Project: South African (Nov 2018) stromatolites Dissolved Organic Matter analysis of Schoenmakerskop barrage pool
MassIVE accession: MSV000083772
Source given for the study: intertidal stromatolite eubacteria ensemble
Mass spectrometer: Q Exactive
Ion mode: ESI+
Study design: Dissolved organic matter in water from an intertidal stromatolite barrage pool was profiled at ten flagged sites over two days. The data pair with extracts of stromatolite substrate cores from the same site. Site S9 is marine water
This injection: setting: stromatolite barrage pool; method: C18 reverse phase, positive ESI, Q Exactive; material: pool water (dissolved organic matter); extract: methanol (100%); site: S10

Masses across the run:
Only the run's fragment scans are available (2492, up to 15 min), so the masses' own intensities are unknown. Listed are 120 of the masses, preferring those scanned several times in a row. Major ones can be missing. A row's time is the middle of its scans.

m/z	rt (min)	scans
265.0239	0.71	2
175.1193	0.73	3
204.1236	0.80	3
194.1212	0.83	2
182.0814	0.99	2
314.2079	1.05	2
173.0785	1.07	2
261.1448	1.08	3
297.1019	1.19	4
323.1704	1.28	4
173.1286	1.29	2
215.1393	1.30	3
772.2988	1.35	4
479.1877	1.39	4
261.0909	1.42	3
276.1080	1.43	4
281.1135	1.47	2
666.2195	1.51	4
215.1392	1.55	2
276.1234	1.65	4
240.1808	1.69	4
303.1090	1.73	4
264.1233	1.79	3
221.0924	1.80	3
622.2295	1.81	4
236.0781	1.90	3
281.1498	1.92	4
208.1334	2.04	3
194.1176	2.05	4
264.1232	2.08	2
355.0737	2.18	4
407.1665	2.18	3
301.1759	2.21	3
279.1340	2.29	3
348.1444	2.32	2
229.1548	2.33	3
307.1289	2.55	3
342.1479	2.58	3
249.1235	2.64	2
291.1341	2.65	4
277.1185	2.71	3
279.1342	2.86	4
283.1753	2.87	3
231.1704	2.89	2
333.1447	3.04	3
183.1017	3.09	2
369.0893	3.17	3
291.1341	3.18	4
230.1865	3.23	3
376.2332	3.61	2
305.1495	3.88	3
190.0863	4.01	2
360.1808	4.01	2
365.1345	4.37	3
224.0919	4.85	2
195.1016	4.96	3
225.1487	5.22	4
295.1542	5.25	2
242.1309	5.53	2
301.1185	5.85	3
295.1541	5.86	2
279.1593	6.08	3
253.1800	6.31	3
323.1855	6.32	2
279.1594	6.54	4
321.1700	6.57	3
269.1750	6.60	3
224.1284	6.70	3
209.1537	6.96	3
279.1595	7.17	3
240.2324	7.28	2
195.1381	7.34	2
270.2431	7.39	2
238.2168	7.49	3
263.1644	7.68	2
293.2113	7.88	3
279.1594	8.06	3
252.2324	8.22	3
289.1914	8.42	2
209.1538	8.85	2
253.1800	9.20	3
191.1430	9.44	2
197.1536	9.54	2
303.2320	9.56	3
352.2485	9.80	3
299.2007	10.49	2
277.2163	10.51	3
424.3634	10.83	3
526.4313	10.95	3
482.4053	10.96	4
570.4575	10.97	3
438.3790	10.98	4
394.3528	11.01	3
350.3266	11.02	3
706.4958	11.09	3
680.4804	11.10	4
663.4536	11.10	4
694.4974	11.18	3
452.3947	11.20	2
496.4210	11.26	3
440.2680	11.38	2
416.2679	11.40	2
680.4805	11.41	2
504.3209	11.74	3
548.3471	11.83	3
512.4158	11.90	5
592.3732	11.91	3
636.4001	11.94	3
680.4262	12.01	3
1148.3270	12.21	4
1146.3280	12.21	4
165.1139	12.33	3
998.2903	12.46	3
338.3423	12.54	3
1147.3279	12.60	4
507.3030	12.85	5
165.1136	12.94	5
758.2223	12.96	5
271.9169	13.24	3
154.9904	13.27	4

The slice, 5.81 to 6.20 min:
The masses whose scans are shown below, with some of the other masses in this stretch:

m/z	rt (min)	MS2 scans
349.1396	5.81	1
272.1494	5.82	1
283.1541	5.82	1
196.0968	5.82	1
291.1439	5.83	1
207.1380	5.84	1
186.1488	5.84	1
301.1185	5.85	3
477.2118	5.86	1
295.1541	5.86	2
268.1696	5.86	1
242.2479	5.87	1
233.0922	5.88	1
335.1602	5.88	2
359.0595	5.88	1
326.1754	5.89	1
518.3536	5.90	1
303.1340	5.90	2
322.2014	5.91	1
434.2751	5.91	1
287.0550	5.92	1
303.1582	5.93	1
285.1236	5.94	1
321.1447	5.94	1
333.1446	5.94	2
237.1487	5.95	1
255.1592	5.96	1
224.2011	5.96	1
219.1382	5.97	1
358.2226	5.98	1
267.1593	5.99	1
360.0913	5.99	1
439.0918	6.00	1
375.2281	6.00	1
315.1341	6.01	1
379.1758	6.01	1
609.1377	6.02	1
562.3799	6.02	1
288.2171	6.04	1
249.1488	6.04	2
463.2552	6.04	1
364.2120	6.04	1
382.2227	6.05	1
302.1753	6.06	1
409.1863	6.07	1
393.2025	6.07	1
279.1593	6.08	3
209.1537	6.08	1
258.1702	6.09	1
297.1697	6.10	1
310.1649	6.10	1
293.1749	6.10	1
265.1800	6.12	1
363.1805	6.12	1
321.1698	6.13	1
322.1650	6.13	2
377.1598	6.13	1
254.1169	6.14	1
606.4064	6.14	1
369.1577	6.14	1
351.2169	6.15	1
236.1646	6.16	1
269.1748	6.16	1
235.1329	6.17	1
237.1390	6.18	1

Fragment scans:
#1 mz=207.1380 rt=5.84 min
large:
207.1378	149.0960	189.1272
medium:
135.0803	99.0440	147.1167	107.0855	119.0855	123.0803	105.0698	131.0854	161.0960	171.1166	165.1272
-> Composition C13H19O2+; not identified further. (p = 1.00).
Annotated peaks: 207.1378 C13H19O2+ precursor; 189.1272 C13H17O+ (loss of H2O); 171.1166 C13H15+ (loss of 2 H2O); 165.1272 C11H17O+ (loss of C2H2O); 161.0960 C11H13O+ (loss of C2H6O); 149.0960 C10H13O+ (loss of C3H6O); 147.1167 C11H15+ (loss of C2H4O2); 135.0803 C9H11O+ (loss of C4H8O); 131.0854 C10H11+ (loss of C3H8O2); 123.0803 C8H11O+ (loss of C5H8O); 119.0855 C9H11+ (loss of C4H8O2); 107.0855 C8H11+; 105.0698 C8H9+; 99.0440 C5H7O2+

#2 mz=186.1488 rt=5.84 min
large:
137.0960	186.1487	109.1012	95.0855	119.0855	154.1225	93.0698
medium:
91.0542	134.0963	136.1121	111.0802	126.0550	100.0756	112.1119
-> Composition C10H20NO2+; not identified further. (p = 1.00).
Annotated peaks: 186.1487 C10H20NO2+ precursor; 154.1225 C9H16NO+ (loss of CH4O); 137.0960 C9H13O+; 136.1121 C9H14N+; 134.0963 C9H12N+; 119.0855 C9H11+; 112.1119 C7H14N+ (loss of C3H6O2); 111.0802 C7H11O+ (loss of C3H9NO); 109.1012 C8H13+ (loss of C2H7NO2); 100.0756 C5H10NO+ (loss of C5H10O); 95.0855 C7H11+ (loss of C3H9NO2); 93.0698 C7H9+; 91.0542 C7H7+

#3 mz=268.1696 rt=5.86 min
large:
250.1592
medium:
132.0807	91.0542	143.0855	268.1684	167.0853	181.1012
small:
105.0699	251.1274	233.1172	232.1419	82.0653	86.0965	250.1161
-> [M+H]+ of C18H21NO: Azacyclonol, OC(c1ccccc1)(c1ccccc1)C1CCNCC1. (p = 0.97). Likely class: Benzene and substituted derivatives.
Annotated peaks: 268.1684 C18H22NO+ precursor; 250.1592 C18H20N+ (loss of H2O); 181.1012 C14H13+ (loss of C4H9NO); 167.0853 C13H11+; 143.0855 C11H11+; 132.0807 C9H10N+; 105.0699 C8H9+; 91.0542 C7H7+; 82.0653 C5H8N+
Possible structures for C18H21NO [M+H]+ (probability): Azacyclonol, OC(c1ccccc1)(c1ccccc1)C1CCNCC1 0.97; other 0.03

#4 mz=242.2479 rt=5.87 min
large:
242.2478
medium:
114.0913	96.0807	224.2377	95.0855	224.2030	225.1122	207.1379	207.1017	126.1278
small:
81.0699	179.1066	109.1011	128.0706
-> Composition C15H32NO+; not identified further. (p = 0.99).
Annotated peaks: 242.2478 C15H32NO+ precursor; 224.2377 C15H30N+ (loss of H2O); 126.1278 C8H16N+; 114.0913 C6H12NO+; 109.1011 C8H13+; 96.0807 C6H10N+; 95.0855 C7H11+; 81.0699 C6H9+

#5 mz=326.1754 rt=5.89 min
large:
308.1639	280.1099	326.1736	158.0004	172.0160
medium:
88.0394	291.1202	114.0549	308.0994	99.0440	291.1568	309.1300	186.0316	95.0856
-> Likely formula C20H23NO3 ([M+H]+, ion C20H24NO3+). (p = 0.94).
Annotated peaks: 326.1736 C20H24NO3+ precursor; 308.1639 C20H22NO2+ (loss of H2O); 280.1099 C18H16O3+•; 186.0316 C11H6O3+•; 114.0549 C5H8NO2+; 99.0440 C5H7O2+; 95.0856 C7H11+; 88.0394 C3H6NO2+
Possible structures for C20H23NO3 [M+H]+ (probability): O=C(O)CN1CCC(C(O)(c2ccccc2)c2ccccc2)CC1 (in silico) 0.17; other 0.83

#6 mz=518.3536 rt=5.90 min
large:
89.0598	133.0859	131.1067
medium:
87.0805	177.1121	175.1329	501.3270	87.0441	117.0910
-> Level 3: related to the [M+NH4]+ ion of dodecaethylene glycol, OCCOCCOCCOCCOCCOCCOCCOCCOCCOCCOCCOCCO, with -CH2O2 (-46.0055 Da). 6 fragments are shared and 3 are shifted. Ion C23H52NO11+, neutral C23H48O11. The formula is firmer than the structure.
Annotated peaks: 501.3270 C23H49O11+ (loss of NH3); 177.1121 C8H17O4+; 175.1329 C9H19O3+; 131.1067 C7H15O2+; 117.0910 C6H13O2+; 89.0598 C4H9O2+; 87.0805 C5H11O+; 87.0441 C4H7O2+

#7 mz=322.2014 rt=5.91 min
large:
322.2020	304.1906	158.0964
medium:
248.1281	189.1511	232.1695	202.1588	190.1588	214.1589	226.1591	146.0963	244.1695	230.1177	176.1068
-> Composition C18H28NO4+; not identified further. (p = 0.98).
Annotated peaks: 322.2020 C18H28NO4+ precursor; 304.1906 C18H26NO3+ (loss of H2O); 248.1281 C14H18NO3+ (loss of C4H10O); 244.1695 C16H22NO+ (loss of C2H6O3); 232.1695 C15H22NO+ (loss of C3H6O3); 226.1591 C16H20N+; 214.1589 C15H20N+; 202.1588 C14H20N+; 190.1588 C13H20N+; 189.1511 C13H19N+•; 176.1068 C11H14NO+; 158.0964 C11H12N+; 146.0963 C10H12N+

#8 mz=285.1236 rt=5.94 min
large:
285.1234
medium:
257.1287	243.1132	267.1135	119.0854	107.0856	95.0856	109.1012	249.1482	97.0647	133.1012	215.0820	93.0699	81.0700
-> Composition C16H17N2O3+; not identified further. (p = 0.99).
Annotated peaks: 285.1234 C16H17N2O3+ precursor; 267.1135 C16H15N2O2+ (loss of H2O); 257.1287 C15H17N2O2+ (loss of CO); 243.1132 C14H15N2O2+ (loss of C2H2O); 215.0820 C12H11N2O2+ (loss of C4H6O); 119.0854 C9H11+; 109.1012 C8H13+; 107.0856 C8H11+; 97.0647 C6H9O+; 95.0856 C7H11+; 93.0699 C7H9+; 81.0700 C6H9+

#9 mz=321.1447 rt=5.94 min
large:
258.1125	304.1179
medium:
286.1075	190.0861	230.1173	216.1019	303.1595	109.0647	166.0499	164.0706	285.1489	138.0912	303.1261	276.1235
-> Composition C16H21N2O5+; not identified further. (p = 1.00).
Annotated peaks: 304.1179 C16H18NO5+ (loss of NH3); 286.1075 C16H16NO4+ (loss of H2O + NH3); 276.1235 C15H18NO4+ (loss of CH3NO); 258.1125 C15H16NO3+ (loss of CH5NO2); 230.1173 C14H16NO2+ (loss of C2H5NO3); 216.1019 C13H14NO2+; 190.0861 C11H12NO2+; 166.0499 C8H8NO3+; 164.0706 C9H10NO2+; 138.0912 C8H12NO+; 109.0647 C7H9O+

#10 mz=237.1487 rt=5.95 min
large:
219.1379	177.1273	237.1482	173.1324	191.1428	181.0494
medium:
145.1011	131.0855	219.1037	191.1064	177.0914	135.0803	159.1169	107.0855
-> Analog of parthenolide (C=C1C(=O)OC2C1CCC(C)=CCCC1(C)OC21); mass difference -12.0000, -C. 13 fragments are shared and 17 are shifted. Formula C14H20O3, [M+H]+. Treat the relationship as a lead only.
Annotated peaks: 237.1482 C14H21O3+ precursor; 219.1379 C14H19O2+ (loss of H2O); 191.1428 C13H19O+ (loss of CH2O2); 191.1064 C12H15O2+ (loss of C2H6O); 177.1273 C12H17O+ (loss of C2H4O2); 177.0914 C11H13O2+ (loss of C3H8O); 173.1324 C13H17+ (loss of CH2O2 + H2O); 159.1169 C12H15+ (loss of C2H6O3); 145.1011 C11H13+ (loss of C3H8O3); 135.0803 C9H11O+; 131.0855 C10H11+; 107.0855 C8H11+

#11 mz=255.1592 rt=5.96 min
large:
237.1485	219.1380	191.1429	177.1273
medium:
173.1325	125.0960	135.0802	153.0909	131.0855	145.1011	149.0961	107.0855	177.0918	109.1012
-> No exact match. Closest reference: 3-Butylidene-6,7-dihydroxy-4,5,6,7-tetrahydro-2-benzofuran-1(3H)-one, CCC=Cc1oc(O)c2c1CCC(O)C2O ([M+H]+ 225.1121), shifted by +30.0470 (+C2H6). (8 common, 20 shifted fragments) Formula C14H22O4, [M+H]+. The formula is firmer than the structure.
Annotated peaks: 237.1485 C14H21O3+ (loss of H2O); 219.1380 C14H19O2+ (loss of 2 H2O); 191.1429 C13H19O+ (loss of CH2O2 + H2O); 177.1273 C12H17O+ (loss of C2H6O3); 177.0918 C11H13O2+; 173.1325 C13H17+; 153.0909 C9H13O2+; 149.0961 C10H13O+; 145.1011 C11H13+; 131.0855 C10H11+; 125.0960 C8H13O+; 109.1012 C8H13+; 107.0855 C8H11+

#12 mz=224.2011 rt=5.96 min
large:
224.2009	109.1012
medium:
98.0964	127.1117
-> Likely formula C14H25NO ([M+H]+, ion C14H26NO+). (p = 0.94).
Annotated peaks: 224.2009 C14H26NO+ precursor; 127.1117 C8H15O+ (loss of C6H11N); 109.1012 C8H13+; 98.0964 C6H12N+

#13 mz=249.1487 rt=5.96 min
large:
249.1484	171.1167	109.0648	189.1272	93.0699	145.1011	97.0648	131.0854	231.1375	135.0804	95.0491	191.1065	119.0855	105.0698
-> Composition C15H21O3+; not identified further. (p = 1.00).
Annotated peaks: 249.1484 C15H21O3+ precursor; 231.1375 C15H19O2+ (loss of H2O); 191.1065 C12H15O2+ (loss of C3H6O); 189.1272 C13H17O+ (loss of C2H4O2); 171.1167 C13H15+ (loss of C2H6O3); 145.1011 C11H13+; 135.0804 C9H11O+; 131.0854 C10H11+; 119.0855 C9H11+; 109.0648 C7H9O+; 105.0698 C8H9+; 97.0648 C6H9O+; 95.0491 C6H7O+; 93.0699 C7H9+

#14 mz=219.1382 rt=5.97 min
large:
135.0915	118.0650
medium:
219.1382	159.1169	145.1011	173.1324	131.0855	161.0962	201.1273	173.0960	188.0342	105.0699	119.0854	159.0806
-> Composition C14H19O2+; not identified further.

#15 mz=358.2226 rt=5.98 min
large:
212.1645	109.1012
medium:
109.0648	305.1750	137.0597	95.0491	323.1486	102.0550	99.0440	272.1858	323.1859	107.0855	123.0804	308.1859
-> Composition C18H32NO6+; not identified further. (p = 0.97).
Annotated peaks: 323.1859 C18H27O5+ (loss of H2O + NH3); 308.1859 C17H26NO4+; 305.1750 C18H25O4+ (loss of 2 H2O + NH3); 272.1858 C14H26NO4+ (loss of C4H6O2); 212.1645 C12H22NO2+; 137.0597 C8H9O2+; 123.0804 C8H11O+; 109.1012 C8H13+; 109.0648 C7H9O+; 107.0855 C8H11+; 99.0440 C5H7O2+; 95.0491 C6H7O+

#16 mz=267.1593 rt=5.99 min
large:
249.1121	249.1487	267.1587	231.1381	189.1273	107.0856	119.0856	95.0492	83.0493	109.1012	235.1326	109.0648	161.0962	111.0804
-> Composition C15H23O4+; not identified further. (p = 0.99).
Annotated peaks: 267.1587 C15H23O4+ precursor; 249.1487 C15H21O3+ (loss of H2O); 235.1326 C14H19O3+ (loss of CH4O); 231.1381 C15H19O2+ (loss of 2 H2O); 189.1273 C13H17O+ (loss of C2H6O3); 161.0962 C11H13O+; 119.0856 C9H11+; 111.0804 C7H11O+; 109.1012 C8H13+; 109.0648 C7H9O+; 107.0856 C8H11+; 95.0492 C6H7O+; 83.0493 C5H7O+

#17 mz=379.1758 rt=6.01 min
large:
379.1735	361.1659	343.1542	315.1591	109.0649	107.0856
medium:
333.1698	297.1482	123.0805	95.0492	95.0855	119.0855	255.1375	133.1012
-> Likely formula C20H26O7 ([M+H]+, ion C20H27O7+). (p = 0.95).
Annotated peaks: 379.1735 C20H27O7+ precursor; 343.1542 C20H23O5+ (loss of 2 H2O); 333.1698 C19H25O5+ (loss of CH2O2); 315.1591 C19H23O4+ (loss of CH2O2 + H2O); 297.1482 C19H21O3+; 255.1375 C17H19O2+; 123.0805 C8H11O+; 119.0855 C9H11+; 109.0649 C7H9O+; 107.0856 C8H11+; 95.0855 C7H11+; 95.0492 C6H7O+

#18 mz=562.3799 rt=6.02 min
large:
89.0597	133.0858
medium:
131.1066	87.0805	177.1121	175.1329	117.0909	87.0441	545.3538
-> Likely formula C25H52O12 ([M+NH4]+, ion C25H56NO12+). (p = 0.99). Likely class: Organooxygen compounds.
Annotated peaks: 545.3538 C25H53O12+ (loss of NH3); 177.1121 C8H17O4+; 175.1329 C9H19O3+; 131.1066 C7H15O2+; 117.0909 C6H13O2+; 89.0597 C4H9O2+; 87.0805 C5H11O+; 87.0441 C4H7O2+
Possible structures for C25H52O12 [M+NH4]+ (probability): CCCOCCOCCOCCOCCOCCOCCOCCOCCOCCOCCOCCO 0.43; CC(C)OCCOCCOCCOCCOCCOCCOCCOCCOCCOCCOCCO 0.24; other 0.33

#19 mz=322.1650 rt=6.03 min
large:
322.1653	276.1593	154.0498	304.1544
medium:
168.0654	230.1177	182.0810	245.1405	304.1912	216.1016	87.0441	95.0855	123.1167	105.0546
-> Likely formula C17H23NO5 ([M+H]+, ion C17H24NO5+). (p = 0.97).
Annotated peaks: 322.1653 C17H24NO5+ precursor; 304.1544 C17H22NO4+ (loss of H2O); 276.1593 C16H22NO3+ (loss of CH2O2); 245.1405 C15H19NO2+•; 230.1177 C14H16NO2+ (loss of C3H8O3); 216.1016 C13H14NO2+; 182.0810 C9H12NO3+; 168.0654 C8H10NO3+; 154.0498 C7H8NO3+; 123.1167 C9H15+; 105.0546 C4H9O3+; 95.0855 C7H11+; 87.0441 C4H7O2+

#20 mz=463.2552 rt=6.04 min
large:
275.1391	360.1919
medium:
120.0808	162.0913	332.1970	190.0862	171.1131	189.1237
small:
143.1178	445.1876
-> Likely formula C23H34N4O6 ([M+H]+, ion C23H35N4O6+). (p = 0.93).
Annotated peaks: 360.1919 C19H26N3O4+; 332.1970 C18H26N3O3+; 275.1391 C15H19N2O3+; 190.0862 C11H12NO2+; 189.1237 C8H17N2O3+; 171.1131 C8H15N2O2+; 162.0913 C10H12NO+; 120.0808 C8H10N+

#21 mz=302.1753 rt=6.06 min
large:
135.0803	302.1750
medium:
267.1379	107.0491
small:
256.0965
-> Composition C18H24NO3+; not identified further. (p = 1.00). Likely class: Benzene and substituted derivatives.
Annotated peaks: 302.1750 C18H24NO3+ precursor; 267.1379 C18H19O2+ (loss of H2O + NH3); 135.0803 C9H11O+; 107.0491 C7H7O+

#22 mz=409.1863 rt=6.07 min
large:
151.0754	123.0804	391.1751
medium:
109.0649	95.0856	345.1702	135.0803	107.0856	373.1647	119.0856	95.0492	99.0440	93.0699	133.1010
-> Likely formula C21H28O8 ([M+H]+, ion C21H29O8+). (p = 0.93).
Annotated peaks: 391.1751 C21H27O7+ (loss of H2O); 373.1647 C21H25O6+ (loss of 2 H2O); 345.1702 C20H25O5+ (loss of CH2O2 + H2O); 151.0754 C9H11O2+; 135.0803 C9H11O+; 123.0804 C8H11O+; 119.0856 C9H11+; 109.0649 C7H9O+; 107.0856 C8H11+; 99.0440 C5H7O2+; 95.0856 C7H11+; 95.0492 C6H7O+; 93.0699 C7H9+

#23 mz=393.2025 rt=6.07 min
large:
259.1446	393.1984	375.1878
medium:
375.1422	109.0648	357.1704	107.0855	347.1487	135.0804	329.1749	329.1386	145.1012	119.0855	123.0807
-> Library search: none. No confident formula. Fragments with one fitting formula: 145.1012 C11H13+, 135.0804 C9H11O+, 123.0807 C8H11O+, 119.0855 C9H11+, 109.0648 C7H9O+, 107.0855 C8H11+.

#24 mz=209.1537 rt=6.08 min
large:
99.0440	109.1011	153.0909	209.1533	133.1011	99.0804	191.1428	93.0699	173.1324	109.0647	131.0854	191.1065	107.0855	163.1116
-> Likely formula C13H20O2 ([M+H]+, ion C13H21O2+). (p = 0.81).
Annotated peaks: 209.1533 C13H21O2+ precursor; 191.1428 C13H19O+ (loss of H2O); 173.1324 C13H17+ (loss of 2 H2O); 163.1116 C11H15O+ (loss of C2H6O); 153.0909 C9H13O2+ (loss of C4H8); 131.0854 C10H11+; 109.1011 C8H13+; 109.0647 C7H9O+; 107.0855 C8H11+; 99.0804 C6H11O+; 99.0440 C5H7O2+; 93.0699 C7H9+

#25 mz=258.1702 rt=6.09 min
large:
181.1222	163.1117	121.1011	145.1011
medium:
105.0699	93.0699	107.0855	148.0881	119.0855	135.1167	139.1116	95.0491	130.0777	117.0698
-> Composition C13H24NO4+; not identified further. (p = 1.00).
Annotated peaks: 181.1222 C11H17O2+ (loss of C2H7NO2); 163.1117 C11H15O+; 148.0881 C10H12O+•; 145.1011 C11H13+; 139.1116 C9H15O+; 135.1167 C10H15+; 119.0855 C9H11+; 117.0698 C9H9+; 107.0855 C8H11+; 105.0699 C8H9+; 95.0491 C6H7O+; 93.0699 C7H9+

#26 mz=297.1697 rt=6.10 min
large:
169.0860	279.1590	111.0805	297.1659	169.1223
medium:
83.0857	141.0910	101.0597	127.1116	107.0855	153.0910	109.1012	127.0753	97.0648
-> Composition C16H25O5+; not identified further. (p = 0.97).
Annotated peaks: 279.1590 C16H23O4+ (loss of H2O); 169.1223 C10H17O2+; 169.0860 C9H13O3+; 153.0910 C9H13O2+; 141.0910 C8H13O2+; 127.1116 C8H15O+; 127.0753 C7H11O2+; 111.0805 C7H11O+; 109.1012 C8H13+; 107.0855 C8H11+; 101.0597 C5H9O2+; 97.0648 C6H9O+; 83.0857 C6H11+

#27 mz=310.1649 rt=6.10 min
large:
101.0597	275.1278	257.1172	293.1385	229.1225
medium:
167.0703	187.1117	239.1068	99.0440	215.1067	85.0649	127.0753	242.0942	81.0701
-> Likely formula C16H20O5 ([M+NH4]+, ion C16H24NO5+). (p = 0.98).
Annotated peaks: 293.1385 C16H21O5+ (loss of NH3); 275.1278 C16H19O4+ (loss of H2O + NH3); 257.1172 C16H17O3+ (loss of 2 H2O + NH3); 242.0942 C15H14O3+•; 239.1068 C16H15O2+; 229.1225 C15H17O2+; 215.1067 C14H15O2+; 187.1117 C13H15O+; 167.0703 C9H11O3+; 127.0753 C7H11O2+; 101.0597 C5H9O2+; 99.0440 C5H7O2+; 85.0649 C5H9O+; 81.0701 C6H9+

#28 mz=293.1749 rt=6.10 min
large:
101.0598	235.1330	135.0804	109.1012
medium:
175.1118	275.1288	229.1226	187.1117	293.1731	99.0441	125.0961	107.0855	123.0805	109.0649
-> Composition C17H25O4+; not identified further. (p = 1.00).
Annotated peaks: 293.1731 C17H25O4+ precursor; 235.1330 C14H19O3+ (loss of C3H6O); 229.1226 C15H17O2+; 187.1117 C13H15O+; 175.1118 C12H15O+; 135.0804 C9H11O+; 125.0961 C8H13O+; 123.0805 C8H11O+; 109.1012 C8H13+; 109.0649 C7H9O+; 107.0855 C8H11+; 101.0598 C5H9O2+; 99.0441 C5H7O2+

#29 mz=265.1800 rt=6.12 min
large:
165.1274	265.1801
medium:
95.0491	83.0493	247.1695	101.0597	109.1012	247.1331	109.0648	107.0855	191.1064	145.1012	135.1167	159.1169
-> Composition C16H25O3+; not identified further. (p = 0.98).
Annotated peaks: 265.1801 C16H25O3+ precursor; 247.1695 C16H23O2+ (loss of H2O); 191.1064 C12H15O2+ (loss of C4H10O); 165.1274 C11H17O+; 159.1169 C12H15+; 145.1012 C11H13+; 135.1167 C10H15+; 109.1012 C8H13+; 109.0648 C7H9O+; 107.0855 C8H11+; 101.0597 C5H9O2+; 95.0491 C6H7O+; 83.0493 C5H7O+

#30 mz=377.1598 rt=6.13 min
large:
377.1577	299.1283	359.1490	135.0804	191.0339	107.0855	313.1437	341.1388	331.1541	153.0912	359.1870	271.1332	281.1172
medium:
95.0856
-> Composition C20H25O7+; not identified further. (p = 0.99).
Annotated peaks: 377.1577 C20H25O7+ precursor; 359.1490 C20H23O6+ (loss of H2O); 341.1388 C20H21O5+ (loss of 2 H2O); 331.1541 C19H23O5+ (loss of CH2O2); 313.1437 C19H21O4+ (loss of CH2O2 + H2O); 299.1283 C18H19O4+ (loss of C2H6O3); 281.1172 C18H17O3+; 271.1332 C17H19O3+; 191.0339 C10H7O4+; 153.0912 C9H13O2+; 135.0804 C9H11O+; 107.0855 C8H11+; 95.0856 C7H11+

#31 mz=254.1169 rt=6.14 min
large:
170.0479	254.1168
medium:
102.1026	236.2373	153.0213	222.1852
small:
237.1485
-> [M+H]+, C11H16ClN5, CC(C)N=C(N)N=C(N)Nc1ccc(Cl)cc1, Proguanil [level 2]. Class: Organonitrogen compounds.
Annotated peaks: 254.1168 C11H17ClN5+ precursor; 170.0479 C7H9ClN3+ (piece *N=C(N)Nc1ccc(Cl)cc1); 153.0213 C7H6ClN2+; 102.1026 C4H12N3+

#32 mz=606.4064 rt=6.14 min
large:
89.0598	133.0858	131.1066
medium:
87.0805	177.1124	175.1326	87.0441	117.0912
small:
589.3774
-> Likely formula C27H56O13 ([M+NH4]+, ion C27H60NO13+). (p = 0.98). Likely class: Organooxygen compounds.
Annotated peaks: 589.3774 C27H57O13+ (loss of NH3); 177.1124 C8H17O4+; 175.1326 C9H19O3+; 131.1066 C7H15O2+; 117.0912 C6H13O2+; 89.0598 C4H9O2+; 87.0805 C5H11O+; 87.0441 C4H7O2+
Possible structures for C27H56O13 [M+NH4]+ (probability): CCCOCCOCCOCCOCCOCCOCCOCCOCCOCCOCCOCCOCCO 0.28; CC(C)OCCOCCOCCOCCOCCOCCOCCOCCOCCOCCOCCOCCO 0.24; other 0.48

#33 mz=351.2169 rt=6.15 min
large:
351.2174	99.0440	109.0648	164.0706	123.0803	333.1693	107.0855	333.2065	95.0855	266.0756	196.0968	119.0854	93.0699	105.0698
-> Likely formula C20H30O5 ([M+H]+, ion C20H31O5+). (p = 0.84).
Annotated peaks: 351.2174 C20H31O5+ precursor; 333.2065 C20H29O4+ (loss of H2O); 123.0803 C8H11O+; 119.0854 C9H11+; 109.0648 C7H9O+; 107.0855 C8H11+; 105.0698 C8H9+; 99.0440 C5H7O2+; 95.0855 C7H11+; 93.0699 C7H9+

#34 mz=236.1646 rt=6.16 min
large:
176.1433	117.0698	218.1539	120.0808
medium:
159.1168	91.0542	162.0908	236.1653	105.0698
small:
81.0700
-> Likely formula C14H21NO2 ([M+H]+, ion C14H22NO2+). (p = 0.99). Likely class: Benzene and substituted derivatives.
Annotated peaks: 236.1653 C14H22NO2+ precursor; 218.1539 C14H20NO+ (loss of H2O); 176.1433 C12H18N+ (loss of C2H4O2); 162.0908 C10H12NO+ (loss of C4H10O); 159.1168 C12H15+ (loss of C2H7NO2); 120.0808 C8H10N+; 117.0698 C9H9+; 105.0698 C8H9+; 91.0542 C7H7+; 81.0700 C6H9+

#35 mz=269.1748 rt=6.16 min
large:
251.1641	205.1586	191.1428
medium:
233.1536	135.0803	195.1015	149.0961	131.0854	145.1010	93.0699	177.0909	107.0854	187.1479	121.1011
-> Likely formula C15H24O4 ([M+H]+, ion C15H25O4+). (p = 0.82).
Annotated peaks: 251.1641 C15H23O3+ (loss of H2O); 233.1536 C15H21O2+ (loss of 2 H2O); 205.1586 C14H21O+ (loss of CH2O2 + H2O); 195.1015 C11H15O3+ (loss of C4H10O); 191.1428 C13H19O+ (loss of C2H6O3); 187.1479 C14H19+; 149.0961 C10H13O+; 145.1010 C11H13+; 135.0803 C9H11O+; 131.0854 C10H11+; 107.0854 C8H11+; 93.0699 C7H9+

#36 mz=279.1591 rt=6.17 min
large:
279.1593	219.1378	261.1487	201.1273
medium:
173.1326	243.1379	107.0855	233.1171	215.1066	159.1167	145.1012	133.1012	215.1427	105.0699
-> Composition C16H23O4+; not identified further. (p = 1.00).
Annotated peaks: 279.1593 C16H23O4+ precursor; 261.1487 C16H21O3+ (loss of H2O); 243.1379 C16H19O2+ (loss of 2 H2O); 233.1171 C14H17O3+ (loss of C2H6O); 219.1378 C14H19O2+ (loss of C2H4O2); 215.1427 C15H19O+ (loss of CH2O2 + H2O); 215.1066 C14H15O2+; 201.1273 C14H17O+ (loss of C2H6O3); 173.1326 C13H17+; 159.1167 C12H15+; 145.1012 C11H13+; 107.0855 C8H11+; 105.0699 C8H9+

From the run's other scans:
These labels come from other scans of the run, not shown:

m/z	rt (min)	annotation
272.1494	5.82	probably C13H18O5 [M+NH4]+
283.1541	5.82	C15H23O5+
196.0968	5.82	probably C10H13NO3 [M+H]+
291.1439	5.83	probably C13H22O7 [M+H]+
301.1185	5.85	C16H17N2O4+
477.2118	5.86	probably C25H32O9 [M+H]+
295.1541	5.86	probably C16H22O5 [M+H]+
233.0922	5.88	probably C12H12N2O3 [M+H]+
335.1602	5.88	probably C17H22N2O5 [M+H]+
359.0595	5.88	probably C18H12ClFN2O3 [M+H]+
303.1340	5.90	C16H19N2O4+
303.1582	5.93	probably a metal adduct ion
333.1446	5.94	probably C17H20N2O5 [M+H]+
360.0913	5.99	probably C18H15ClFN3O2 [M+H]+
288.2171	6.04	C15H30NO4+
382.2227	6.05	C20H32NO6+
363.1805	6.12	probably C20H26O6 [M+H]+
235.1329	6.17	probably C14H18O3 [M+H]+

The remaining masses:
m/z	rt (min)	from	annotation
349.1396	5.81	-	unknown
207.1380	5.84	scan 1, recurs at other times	C13H19O2+ (perhaps background, or a peak's tail)
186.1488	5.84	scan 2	C10H20NO2+
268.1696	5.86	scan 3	Azacyclonol, C18H21NO [M+H]+
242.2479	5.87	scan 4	C15H32NO+
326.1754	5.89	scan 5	probably C20H23NO3 [M+H]+
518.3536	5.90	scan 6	probably C23H48O11 [M+NH4]+, in a PEG-type series, so probably a contaminant
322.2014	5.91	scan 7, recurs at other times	C18H28NO4+ (perhaps background, or a peak's tail)
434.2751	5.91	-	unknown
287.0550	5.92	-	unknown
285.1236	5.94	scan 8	C16H17N2O3+
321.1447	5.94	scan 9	C16H21N2O5+
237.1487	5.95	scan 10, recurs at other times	probably C14H20O3 [M+H]+ (perhaps background, or a peak's tail)
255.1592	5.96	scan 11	probably C14H22O4 [M+H]+
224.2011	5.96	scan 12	probably C14H25NO [M+H]+
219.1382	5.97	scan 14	probably C14H19O2+
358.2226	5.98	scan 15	C18H32NO6+
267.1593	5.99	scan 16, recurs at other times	C15H23O4+ (perhaps background, or a peak's tail)
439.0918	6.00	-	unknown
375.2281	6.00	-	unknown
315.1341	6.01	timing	probably [M+H-H2O]+ of the molecule that gives 333.1446 (C17H20N2O5)
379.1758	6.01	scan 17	probably C20H26O7 [M+H]+
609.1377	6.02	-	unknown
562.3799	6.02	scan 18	probably C25H52O12 [M+NH4]+, in a PEG-type series, so probably a contaminant
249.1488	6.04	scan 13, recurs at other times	C15H21O3+ (perhaps background, or a peak's tail)
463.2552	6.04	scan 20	probably C23H34N4O6 [M+H]+
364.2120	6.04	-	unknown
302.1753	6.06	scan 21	C18H24NO3+
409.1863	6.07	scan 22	probably C21H28O8 [M+H]+
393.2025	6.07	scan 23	unknown
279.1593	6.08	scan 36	C16H23O4+
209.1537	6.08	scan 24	probably C13H20O2 [M+H]+
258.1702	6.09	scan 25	C13H24NO4+
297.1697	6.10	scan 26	C16H25O5+
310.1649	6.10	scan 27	probably C16H20O5 [M+NH4]+
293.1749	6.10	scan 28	C17H25O4+
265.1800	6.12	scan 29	C16H25O3+
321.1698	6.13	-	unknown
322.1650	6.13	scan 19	probably C17H23NO5 [M+H]+
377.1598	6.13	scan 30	C20H25O7+
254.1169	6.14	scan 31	putatively Proguanil, C11H16ClN5 [M+H]+
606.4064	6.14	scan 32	probably C27H56O13 [M+NH4]+, in a PEG-type series, so probably a contaminant
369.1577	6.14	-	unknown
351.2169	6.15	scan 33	probably C20H30O5 [M+H]+
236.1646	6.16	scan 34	probably C14H21NO2 [M+H]+
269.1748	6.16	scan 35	probably C15H24O4 [M+H]+
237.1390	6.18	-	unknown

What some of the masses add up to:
- At 5.94 min, 2 masses probably come from one molecule, C17H20N2O5: 333.1446 [M+H]+ and 315.1341 [M+H-H2O]+.